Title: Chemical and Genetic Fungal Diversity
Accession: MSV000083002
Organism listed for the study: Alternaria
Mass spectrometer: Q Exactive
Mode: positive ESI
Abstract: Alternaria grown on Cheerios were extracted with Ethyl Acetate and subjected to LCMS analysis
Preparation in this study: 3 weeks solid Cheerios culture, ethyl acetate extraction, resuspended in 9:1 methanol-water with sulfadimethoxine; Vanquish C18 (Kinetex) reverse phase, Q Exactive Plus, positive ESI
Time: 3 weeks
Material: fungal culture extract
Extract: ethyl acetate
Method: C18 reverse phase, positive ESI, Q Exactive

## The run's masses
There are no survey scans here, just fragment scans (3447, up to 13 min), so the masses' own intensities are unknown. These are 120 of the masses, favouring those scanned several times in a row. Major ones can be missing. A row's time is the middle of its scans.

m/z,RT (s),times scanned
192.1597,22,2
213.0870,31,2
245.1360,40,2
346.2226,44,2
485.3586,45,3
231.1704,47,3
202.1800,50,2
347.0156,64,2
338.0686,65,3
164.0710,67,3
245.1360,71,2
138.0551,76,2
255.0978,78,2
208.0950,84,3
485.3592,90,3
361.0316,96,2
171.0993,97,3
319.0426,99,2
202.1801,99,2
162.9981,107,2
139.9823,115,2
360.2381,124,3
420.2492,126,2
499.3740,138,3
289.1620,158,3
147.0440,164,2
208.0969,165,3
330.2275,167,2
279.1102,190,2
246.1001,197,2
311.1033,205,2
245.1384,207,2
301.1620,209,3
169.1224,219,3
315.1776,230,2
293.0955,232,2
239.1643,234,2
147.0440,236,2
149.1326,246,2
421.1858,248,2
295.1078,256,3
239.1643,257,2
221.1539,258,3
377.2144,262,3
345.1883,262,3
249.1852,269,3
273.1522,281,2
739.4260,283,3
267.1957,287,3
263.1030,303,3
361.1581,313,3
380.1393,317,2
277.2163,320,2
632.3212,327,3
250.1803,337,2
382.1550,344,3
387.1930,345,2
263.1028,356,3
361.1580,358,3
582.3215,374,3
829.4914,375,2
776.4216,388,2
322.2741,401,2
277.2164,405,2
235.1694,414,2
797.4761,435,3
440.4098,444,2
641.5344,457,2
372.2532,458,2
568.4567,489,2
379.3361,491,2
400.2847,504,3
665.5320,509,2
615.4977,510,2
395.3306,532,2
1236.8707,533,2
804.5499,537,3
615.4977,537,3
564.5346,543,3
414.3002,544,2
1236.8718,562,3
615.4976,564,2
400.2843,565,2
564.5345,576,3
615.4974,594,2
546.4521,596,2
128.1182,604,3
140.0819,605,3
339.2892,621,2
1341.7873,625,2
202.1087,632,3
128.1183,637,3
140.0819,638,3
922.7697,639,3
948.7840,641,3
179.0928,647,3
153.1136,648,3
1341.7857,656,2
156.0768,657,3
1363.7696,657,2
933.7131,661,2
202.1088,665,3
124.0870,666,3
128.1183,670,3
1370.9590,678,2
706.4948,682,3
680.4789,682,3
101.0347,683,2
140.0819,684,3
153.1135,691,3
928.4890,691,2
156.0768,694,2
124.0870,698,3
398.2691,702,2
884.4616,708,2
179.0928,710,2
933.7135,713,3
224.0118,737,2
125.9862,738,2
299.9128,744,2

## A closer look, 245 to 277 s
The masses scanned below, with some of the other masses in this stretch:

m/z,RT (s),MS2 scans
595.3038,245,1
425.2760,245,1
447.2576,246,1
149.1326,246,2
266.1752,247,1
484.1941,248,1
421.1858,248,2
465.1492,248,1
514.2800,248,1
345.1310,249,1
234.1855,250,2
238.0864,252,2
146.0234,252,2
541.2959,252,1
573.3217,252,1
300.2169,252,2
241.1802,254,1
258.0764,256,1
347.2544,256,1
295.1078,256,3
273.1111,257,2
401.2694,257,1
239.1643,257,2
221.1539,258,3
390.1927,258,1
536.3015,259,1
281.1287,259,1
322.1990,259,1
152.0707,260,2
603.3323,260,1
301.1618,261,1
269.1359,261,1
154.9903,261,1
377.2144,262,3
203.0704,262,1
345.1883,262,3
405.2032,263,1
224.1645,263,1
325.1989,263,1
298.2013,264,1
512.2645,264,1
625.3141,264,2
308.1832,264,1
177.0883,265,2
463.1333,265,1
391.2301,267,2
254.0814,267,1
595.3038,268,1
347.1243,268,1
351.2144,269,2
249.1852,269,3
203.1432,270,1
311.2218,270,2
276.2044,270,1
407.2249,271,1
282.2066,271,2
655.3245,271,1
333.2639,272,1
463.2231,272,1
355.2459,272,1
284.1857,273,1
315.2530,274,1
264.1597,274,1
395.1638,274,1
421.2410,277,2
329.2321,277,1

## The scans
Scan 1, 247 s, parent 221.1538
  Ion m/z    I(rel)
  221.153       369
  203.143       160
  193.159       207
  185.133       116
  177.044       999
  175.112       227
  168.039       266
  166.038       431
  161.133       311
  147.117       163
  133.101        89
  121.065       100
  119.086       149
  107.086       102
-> Composition C14H21O2+; not identified further.

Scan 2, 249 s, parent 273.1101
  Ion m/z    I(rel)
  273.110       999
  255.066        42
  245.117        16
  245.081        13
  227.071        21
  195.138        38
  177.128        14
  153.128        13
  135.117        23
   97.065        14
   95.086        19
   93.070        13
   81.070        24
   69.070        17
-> Best ion formula, uncertain: C14H18NaO4+. A better scan would help confirm this.
Peaks: 69.070 C5H9+ | 81.070 C6H9+ (C8H9NaO4 lost) | 93.070 C7H9+ (C7H9NaO4 lost) | 95.086 C7H11+ (C7H7NaO4 lost) | 97.065 C6H9O+ (C8H9NaO3 lost) | 135.117 C10H15+ (C4H3NaO4 lost) | 153.128 C10H17O+ (C4HNaO3 lost) | 177.128 C12H17O+ (C2HNaO3 lost) | 273.110 precursor

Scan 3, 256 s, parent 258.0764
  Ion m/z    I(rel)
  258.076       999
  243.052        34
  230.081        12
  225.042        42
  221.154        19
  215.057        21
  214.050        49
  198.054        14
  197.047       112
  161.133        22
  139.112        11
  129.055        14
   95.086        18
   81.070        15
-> C14H12NO4+; most likely C14H11NO4 as [M+H]+. No structure assigned. A better scan would help confirm this.
Peaks: 197.047 C12H7NO2+• | 198.054 C12H8NO2+ (C2H4O2 lost) | 214.050 C12H8NO3+ (C2H4O lost) | 215.057 C12H9NO3+• | 225.042 C13H7NO3+• | 230.081 C13H12NO3+ (CO lost) | 243.052 C13H9NO4+• | 258.076 precursor

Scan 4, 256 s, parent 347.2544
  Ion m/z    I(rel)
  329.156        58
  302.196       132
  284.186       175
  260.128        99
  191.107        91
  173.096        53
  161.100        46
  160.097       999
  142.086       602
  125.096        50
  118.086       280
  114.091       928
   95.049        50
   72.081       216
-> C17H35N2O5+; most likely C17H31NO5 as [M+NH4]+. No structure assigned.
Peaks: 72.081 C4H10N+ | 95.049 C6H7O+ | 114.091 C6H12NO+ | 118.086 C5H12NO2+ | 125.096 C8H13O+ | 142.086 C7H12NO2+ | 160.097 C7H14NO3+ (C10H21NO2 lost) | 173.096 C12H13O+ | 284.186 C15H26NO4+ | 302.196 C15H28NO5+ (C2H7N lost)

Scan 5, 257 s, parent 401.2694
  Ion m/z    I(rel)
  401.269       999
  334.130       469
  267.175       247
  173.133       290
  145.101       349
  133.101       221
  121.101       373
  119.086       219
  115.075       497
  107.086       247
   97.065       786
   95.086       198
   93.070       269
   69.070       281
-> C25H37O4+; most likely C25H36O4 as [M+H]+. No structure assigned.
Peaks: 69.070 C5H9+ | 93.070 C7H9+ | 95.086 C7H11+ | 97.065 C6H9O+ | 107.086 C8H11+ | 115.075 C6H11O2+ | 119.086 C9H11+ | 121.101 C9H13+ | 133.101 C10H13+ | 145.101 C11H13+ | 173.133 C13H17+ | 267.175 C19H23O+ (C6H14O3 lost) | 401.269 precursor
Possible structures for C25H36O4 [M+H]+ (probability): Neocyclocitrinol C, CC(=CC(O)C(C)O)C1CCC2C3=CC(=O)C4CC(=CCC(O)C4)C3CCC12C 11% | Cyclocitrinol, CC(O)C=CC(C)(O)C1CCC2C3=CC(=O)C4CC(=CCC(O)C4)C3CCC21C 11% | Isocyclocitrinol B, CC=CC(O)C(C)(O)C1CCC2C3=CC(=O)C4CC(=CCC(O)C4)C3CCC21C 7% | other 71%

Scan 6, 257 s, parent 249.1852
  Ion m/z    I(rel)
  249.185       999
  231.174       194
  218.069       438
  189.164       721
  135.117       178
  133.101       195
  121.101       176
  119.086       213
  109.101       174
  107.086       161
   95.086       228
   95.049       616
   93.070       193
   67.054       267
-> Losses from the precursor: H2O to 231.174, C2H4O2 to 189.164. Small ions: 135.117 C10H15+, 133.101 C10H13+, 121.101 C9H13+, 119.086 C9H11+, 109.101 C8H13+, 107.086 C8H11+, 95.086 C7H11+, 95.049 C6H7O+, 93.070 C7H9+, 67.054 C5H7+. Formula: undetermined. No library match.

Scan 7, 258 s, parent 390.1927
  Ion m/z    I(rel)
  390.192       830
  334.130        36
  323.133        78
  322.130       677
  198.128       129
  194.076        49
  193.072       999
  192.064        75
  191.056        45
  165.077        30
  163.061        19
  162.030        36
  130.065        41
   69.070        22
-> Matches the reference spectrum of Roquefortine C. Formula C22H23N5O2, ion [M+H]+, structure C=CC(C)(C)C12CC3C(O)=NC(=Cc4cnc[nH]4)C(=O)N3C1Nc1ccccc12. (Indoles and derivatives).
Peaks: 69.070 C5H9+ (piece *C(C)(C)C=C) | 130.065 C9H8N+ | 162.030 C7H4N3O2+ | 163.061 C7H7N4O+ | 165.077 C7H9N4O+ | 191.056 C8H7N4O2+ (C14H17N lost) | 193.072 C8H9N4O2+ (C14H15N lost) | 198.128 C14H16N+ (C8H8N4O2 lost) | 322.130 C17H16N5O2+ (piece *C12CC3C(O)=NC(=Cc4cnc[nH]4)C(=O)N3C1Nc1ccccc12) | 334.130 C18H16N5O2+ (C4H8 lost) | 390.192 precursor

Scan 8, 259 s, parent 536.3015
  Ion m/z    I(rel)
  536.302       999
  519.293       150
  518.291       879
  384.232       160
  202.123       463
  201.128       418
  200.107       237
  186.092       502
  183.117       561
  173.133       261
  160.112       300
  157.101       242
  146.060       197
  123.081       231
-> Losses from the precursor: H2O to 518.291. Tentative formulas, best first: C32H42NO6+, score 0.83; C27H47NNaO6S+, score 0.08. Assuming C32H42NO6+: assigned ions: 518.291 C32H40NO5+, 384.232 C27H30NO+, 202.123 C13H16NO+, 201.128 C14H17O+, 200.107 C13H14NO+, 186.092 C12H12NO+, 183.117 C14H15+, 173.133 C13H17+, 160.112 C11H14N+, 157.101 C12H13+, 146.060 C9H8NO+, 123.081 C8H11O+. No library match.

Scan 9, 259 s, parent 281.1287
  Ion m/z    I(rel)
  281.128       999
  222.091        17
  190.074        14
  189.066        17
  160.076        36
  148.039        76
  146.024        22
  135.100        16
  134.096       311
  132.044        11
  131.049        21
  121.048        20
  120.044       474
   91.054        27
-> [M+H]+ of cyclopeptine (C17H16N2O2); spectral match. CN1C(=O)c2ccccc2NC(=O)C1Cc1ccccc1. Belongs to Organoheterocyclic compounds > Benzodiazepines.
Peaks: 91.054 C7H7+ benzyl/tropylium | 120.044 C7H6NO+ (C10H11NO lost) | 131.049 C9H7O+ (C8H10N2O lost) | 132.044 C8H6NO+ (C9H11NO lost) | 134.096 C9H12N+ (C8H5NO2 lost) | 148.039 C8H6NO2+ (C9H11N lost) | 160.076 C10H10NO+ (C7H7NO lost) | 189.066 C10H9N2O2+ (piece *C1C(=O)Nc2ccccc2C(=O)N1C) | 222.091 C15H12NO+ (C2H5NO lost) | 281.128 precursor

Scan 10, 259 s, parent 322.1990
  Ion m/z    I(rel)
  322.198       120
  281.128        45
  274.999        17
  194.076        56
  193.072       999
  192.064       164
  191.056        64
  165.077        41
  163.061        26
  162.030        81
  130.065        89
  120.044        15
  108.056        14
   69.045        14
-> Composition C16H29NNaO4+; not identified further. This ion alone may not settle the call.
Peaks: 130.065 C9H8N+ | 322.198 precursor

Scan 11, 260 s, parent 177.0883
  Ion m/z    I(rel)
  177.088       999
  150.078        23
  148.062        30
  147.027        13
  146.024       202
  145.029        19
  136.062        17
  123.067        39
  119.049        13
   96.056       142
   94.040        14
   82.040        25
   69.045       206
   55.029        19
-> C7H9N6+; most likely C7H8N6 as [M+H]+. No structure assigned.
Peaks: 55.029 C2H3N2+ (C5H6N4 lost) | 69.045 C3H5N2+ (C4H4N4 lost) | 82.040 C3H4N3+ (C4H5N3 lost) | 94.040 C4H4N3+ (C3H5N3 lost) | 96.056 C4H6N3+ (C3H3N3 lost) | 123.067 C5H7N4+ (C2H2N2 lost) | 136.062 C5H6N5+ (C2H3N lost) | 148.062 C6H6N5+ (CH3N lost) | 150.078 C6H8N5+ (HCN lost) | 177.088 precursor

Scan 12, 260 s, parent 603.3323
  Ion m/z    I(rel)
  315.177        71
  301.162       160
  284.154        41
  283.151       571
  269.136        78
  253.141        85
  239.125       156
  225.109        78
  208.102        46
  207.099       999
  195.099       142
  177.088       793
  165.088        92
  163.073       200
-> Formula: undetermined. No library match.

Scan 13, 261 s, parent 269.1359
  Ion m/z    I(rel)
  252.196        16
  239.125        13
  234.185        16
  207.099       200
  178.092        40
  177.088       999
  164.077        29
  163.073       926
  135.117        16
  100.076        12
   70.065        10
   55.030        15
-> Tentative formulas, best first: C12H22NaO5+, score 0.12. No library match.

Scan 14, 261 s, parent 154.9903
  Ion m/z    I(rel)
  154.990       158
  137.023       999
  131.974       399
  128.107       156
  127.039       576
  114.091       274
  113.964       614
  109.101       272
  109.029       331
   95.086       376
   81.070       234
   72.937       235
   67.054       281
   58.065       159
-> Likely iron adduct ion: FeC4H7N2O+.

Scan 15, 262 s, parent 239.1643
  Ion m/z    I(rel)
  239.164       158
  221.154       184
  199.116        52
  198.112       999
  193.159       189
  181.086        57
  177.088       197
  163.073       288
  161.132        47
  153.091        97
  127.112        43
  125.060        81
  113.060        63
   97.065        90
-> Best ion formula, uncertain: C14H23O3+. Much of the strong signal is not assigned to this ion.

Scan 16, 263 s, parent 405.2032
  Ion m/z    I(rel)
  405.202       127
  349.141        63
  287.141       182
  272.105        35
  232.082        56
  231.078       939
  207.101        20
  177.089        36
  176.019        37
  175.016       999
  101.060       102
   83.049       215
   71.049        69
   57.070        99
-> Small ions: 101.060 C5H9O2+, 83.049 C5H7O+, 71.049 C4H7O+, 57.070 C4H9+. Tentative formulas, best first: C24H30NaO4+, score 0.14. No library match.

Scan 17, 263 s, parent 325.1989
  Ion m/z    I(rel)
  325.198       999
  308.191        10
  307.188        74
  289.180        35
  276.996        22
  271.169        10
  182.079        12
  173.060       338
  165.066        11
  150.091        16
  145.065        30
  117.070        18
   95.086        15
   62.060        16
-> Composition C16H30NaO5+; not identified further. This ion alone may not settle the call.

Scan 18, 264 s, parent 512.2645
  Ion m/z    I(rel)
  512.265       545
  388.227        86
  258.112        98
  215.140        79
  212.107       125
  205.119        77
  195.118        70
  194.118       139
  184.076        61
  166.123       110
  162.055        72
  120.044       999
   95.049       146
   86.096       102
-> Small ions: 166.123 C10H16NO+, 95.049 C6H7O+, 86.096 C5H12N+. Formula: undetermined. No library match.

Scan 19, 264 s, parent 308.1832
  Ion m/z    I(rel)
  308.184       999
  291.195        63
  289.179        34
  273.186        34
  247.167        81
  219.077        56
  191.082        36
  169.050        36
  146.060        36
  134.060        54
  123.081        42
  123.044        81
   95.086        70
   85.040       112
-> Composition C15H27NNaO4+; not identified further. This ion alone may not settle the call.
Peaks: 95.086 C7H11+ | 123.044 C7H7O2+ | 123.081 C8H11O+ (C7H16NNaO3 lost) | 134.060 C8H8NO+ | 146.060 C9H8NO+ | 169.050 C8H9O4+ | 247.167 C14H24NaO2+ (CH3NO2 lost) | 308.184 precursor

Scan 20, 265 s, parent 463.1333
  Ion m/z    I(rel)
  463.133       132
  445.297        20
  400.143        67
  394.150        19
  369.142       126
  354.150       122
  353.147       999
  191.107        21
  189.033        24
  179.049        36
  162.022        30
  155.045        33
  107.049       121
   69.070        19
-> Small ions: 107.049 C7H7O+. Tentative formulas, best first: C20H28N2NaO5S2+, score 0.18. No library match.

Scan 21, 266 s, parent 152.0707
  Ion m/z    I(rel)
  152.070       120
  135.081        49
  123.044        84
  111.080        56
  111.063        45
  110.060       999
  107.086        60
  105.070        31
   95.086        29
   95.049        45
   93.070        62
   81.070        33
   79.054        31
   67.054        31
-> [M+H]+ of C8H9NO2; best candidate, uncertain: Acetaminophen, CC(=O)Nc1ccc(O)cc1.
Peaks: 93.070 C7H9+ (CHNO2 lost) | 95.049 C6H7O+ (C2H3NO lost) | 110.060 C6H8NO+ (C2H2O lost) | 123.044 C7H7O2+ (CH3N lost) | 152.070 precursor
Possible structures for C8H9NO2 [M+H]+ (probability): Acetaminophen, CC(=O)Nc1ccc(O)cc1 50% | 3-Acetamidophenol, CC(=O)Nc1cccc(O)c1 13% | N-(6-oxocyclohexa-1,4-dien-1-yl)acetamide, CC(=O)NC1=CCC=CC1=O 3% | other 34%

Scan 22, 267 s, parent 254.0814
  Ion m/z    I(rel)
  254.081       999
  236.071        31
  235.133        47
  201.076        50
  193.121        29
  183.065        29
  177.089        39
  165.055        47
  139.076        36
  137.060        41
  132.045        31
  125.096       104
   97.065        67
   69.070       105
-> Best ion formula, uncertain: C15H12NO3+.

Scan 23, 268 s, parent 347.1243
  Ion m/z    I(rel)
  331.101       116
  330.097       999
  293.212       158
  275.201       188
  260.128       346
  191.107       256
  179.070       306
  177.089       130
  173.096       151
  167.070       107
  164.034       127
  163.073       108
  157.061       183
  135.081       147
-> Best ion formula, uncertain: C17H19N2O6+.
Peaks: 135.081 C9H11O+ | 157.061 C6H9N2O3+ (C11H10O3 lost) | 164.034 C8H6NO3+ (C9H13NO3 lost) | 167.070 C9H11O3+ (C8H8N2O3 lost) | 173.096 C12H13O+ (C5H6N2O5 lost) | 179.070 C10H11O3+ (C7H8N2O3 lost) | 191.107 C12H15O2+ (C5H4N2O4 lost) | 260.128 C15H18NO3+ (C2HNO3 lost) | 330.097 C17H16NO6+ (NH3 lost)

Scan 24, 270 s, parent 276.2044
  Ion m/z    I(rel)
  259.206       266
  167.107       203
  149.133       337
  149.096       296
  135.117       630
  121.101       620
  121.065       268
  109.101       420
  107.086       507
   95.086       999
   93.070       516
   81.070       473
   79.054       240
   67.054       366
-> Small ions: 149.133 C11H17+, 135.117 C10H15+, 121.101 C9H13+, 109.101 C8H13+, 107.086 C8H11+, 95.086 C7H11+, 93.070 C7H9+, 81.070 C6H9+, 79.054 C6H7+, 67.054 C5H7+. Formula: undetermined. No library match.

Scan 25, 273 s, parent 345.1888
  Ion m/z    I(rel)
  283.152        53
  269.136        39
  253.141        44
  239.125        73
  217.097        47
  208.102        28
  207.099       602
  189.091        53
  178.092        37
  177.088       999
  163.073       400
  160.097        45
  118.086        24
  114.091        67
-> Best ion formula, uncertain: C13H25N6O5+. This ion alone may not settle the call.
Peaks: 114.091 C6H12NO+ | 160.097 C7H14NO3+ (C6H11N5O2 lost) | 163.073 C6H7N6+ | 177.088 C7H9N6+ | 239.125 C9H15N6O2+ (C4H10O3 lost) | 253.141 C10H17N6O2+ (C3H8O3 lost) | 283.152 C11H19N6O3+ (C2H6O2 lost)

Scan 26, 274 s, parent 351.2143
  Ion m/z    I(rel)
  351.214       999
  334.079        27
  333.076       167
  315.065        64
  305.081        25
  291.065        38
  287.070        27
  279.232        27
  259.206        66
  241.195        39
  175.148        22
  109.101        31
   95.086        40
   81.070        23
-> C18H32NaO5+; most likely C18H32O5 as [M+Na]+. No structure assigned.

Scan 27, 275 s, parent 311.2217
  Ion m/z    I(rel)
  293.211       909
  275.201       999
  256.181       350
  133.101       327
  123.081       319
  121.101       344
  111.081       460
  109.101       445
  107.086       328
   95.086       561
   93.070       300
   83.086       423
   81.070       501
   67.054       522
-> Composition C18H31O4+; not identified further. Likely class: Fatty Acyls.
Peaks: 67.054 C5H7+ | 81.070 C6H9+ | 83.086 C6H11+ | 93.070 C7H9+ | 95.086 C7H11+ | 107.086 C8H11+ | 109.101 C8H13+ | 111.081 C7H11O+ | 121.101 C9H13+ (C9H18O4 lost) | 123.081 C8H11O+ (C10H20O3 lost) | 133.101 C10H13+ (C8H18O4 lost) | 275.201 C18H27O2+ (2 H2O lost) | 293.211 C18H29O3+ (H2O lost)

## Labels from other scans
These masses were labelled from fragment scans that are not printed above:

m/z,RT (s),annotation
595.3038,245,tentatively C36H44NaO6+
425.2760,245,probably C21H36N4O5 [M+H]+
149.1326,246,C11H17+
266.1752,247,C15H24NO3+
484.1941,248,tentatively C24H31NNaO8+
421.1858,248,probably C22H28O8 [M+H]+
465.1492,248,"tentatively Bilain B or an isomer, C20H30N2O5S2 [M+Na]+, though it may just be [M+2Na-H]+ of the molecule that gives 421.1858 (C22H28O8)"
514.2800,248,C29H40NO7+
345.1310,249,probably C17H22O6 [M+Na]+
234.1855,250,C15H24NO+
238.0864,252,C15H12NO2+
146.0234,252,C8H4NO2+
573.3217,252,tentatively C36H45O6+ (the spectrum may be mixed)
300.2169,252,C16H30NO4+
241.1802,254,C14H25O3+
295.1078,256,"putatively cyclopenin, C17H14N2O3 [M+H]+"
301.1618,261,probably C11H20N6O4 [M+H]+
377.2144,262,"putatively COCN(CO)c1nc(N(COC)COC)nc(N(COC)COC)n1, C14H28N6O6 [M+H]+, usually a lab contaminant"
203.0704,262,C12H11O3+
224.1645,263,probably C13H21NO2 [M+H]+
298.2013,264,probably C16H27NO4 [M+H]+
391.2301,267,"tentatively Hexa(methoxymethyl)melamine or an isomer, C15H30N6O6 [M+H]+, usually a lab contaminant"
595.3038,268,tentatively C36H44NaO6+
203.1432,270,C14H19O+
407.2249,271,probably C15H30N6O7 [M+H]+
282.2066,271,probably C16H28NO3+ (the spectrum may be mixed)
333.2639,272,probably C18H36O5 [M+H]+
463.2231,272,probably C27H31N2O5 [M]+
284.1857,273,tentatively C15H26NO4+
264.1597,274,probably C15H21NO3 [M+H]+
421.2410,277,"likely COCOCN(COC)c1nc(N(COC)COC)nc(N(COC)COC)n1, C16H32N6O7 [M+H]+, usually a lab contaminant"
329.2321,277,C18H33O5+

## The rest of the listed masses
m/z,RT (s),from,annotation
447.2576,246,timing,probably [M+Na]+ of the molecule that gives 425.2760 (C21H36N4O5)
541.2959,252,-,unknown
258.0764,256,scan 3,probably C14H11NO4 [M+H]+
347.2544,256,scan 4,probably C17H31NO5 [M+NH4]+
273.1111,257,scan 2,tentatively C14H18NaO4+
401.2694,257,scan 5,probably C25H36O4 [M+H]+
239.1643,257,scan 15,tentatively C14H23O3+ (the spectrum may be mixed)
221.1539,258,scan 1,probably C14H21O2+
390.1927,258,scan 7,"putatively Roquefortine C, C22H23N5O2 [M+H]+"
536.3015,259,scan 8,unknown
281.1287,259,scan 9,"putatively cyclopeptine, C17H16N2O2 [M+H]+"
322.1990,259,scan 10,probably C16H29NNaO4+
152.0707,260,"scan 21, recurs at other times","tentatively Acetaminophen, C8H9NO2 [M+H]+ (perhaps background, or a peak's tail)"
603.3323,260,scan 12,unknown
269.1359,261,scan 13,unknown
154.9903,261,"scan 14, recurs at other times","probably an iron adduct ion (perhaps background, or a peak's tail)"
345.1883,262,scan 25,tentatively C13H25N6O5+
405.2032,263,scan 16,unknown
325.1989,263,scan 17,probably C16H30NaO5+
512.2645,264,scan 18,unknown
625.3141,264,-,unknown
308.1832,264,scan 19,probably C15H27NNaO4+
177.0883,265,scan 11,probably C7H8N6 [M+H]+
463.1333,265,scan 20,unknown
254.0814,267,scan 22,tentatively C15H12NO3+
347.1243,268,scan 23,tentatively C17H19N2O6+
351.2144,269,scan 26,probably C18H32O5 [M+Na]+
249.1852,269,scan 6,unknown
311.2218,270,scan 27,C18H31O4+
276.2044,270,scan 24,unknown
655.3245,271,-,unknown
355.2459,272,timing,probably [M+Na]+ of the molecule that gives 333.2639 (C18H36O5)
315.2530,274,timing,probably [M+H-H2O]+ of the molecule that gives 333.2639 (C18H36O5)
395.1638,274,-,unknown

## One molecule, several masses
- At 245 s, 2 masses probably come from one molecule, C21H36N4O5: 425.2760 [M+H]+ and 447.2576 [M+Na]+.
- At 272 s, 3 masses probably come from one molecule, C18H36O5: 333.2639 [M+H]+, 355.2459 [M+Na]+ and 315.2530 [M+H-H2O]+.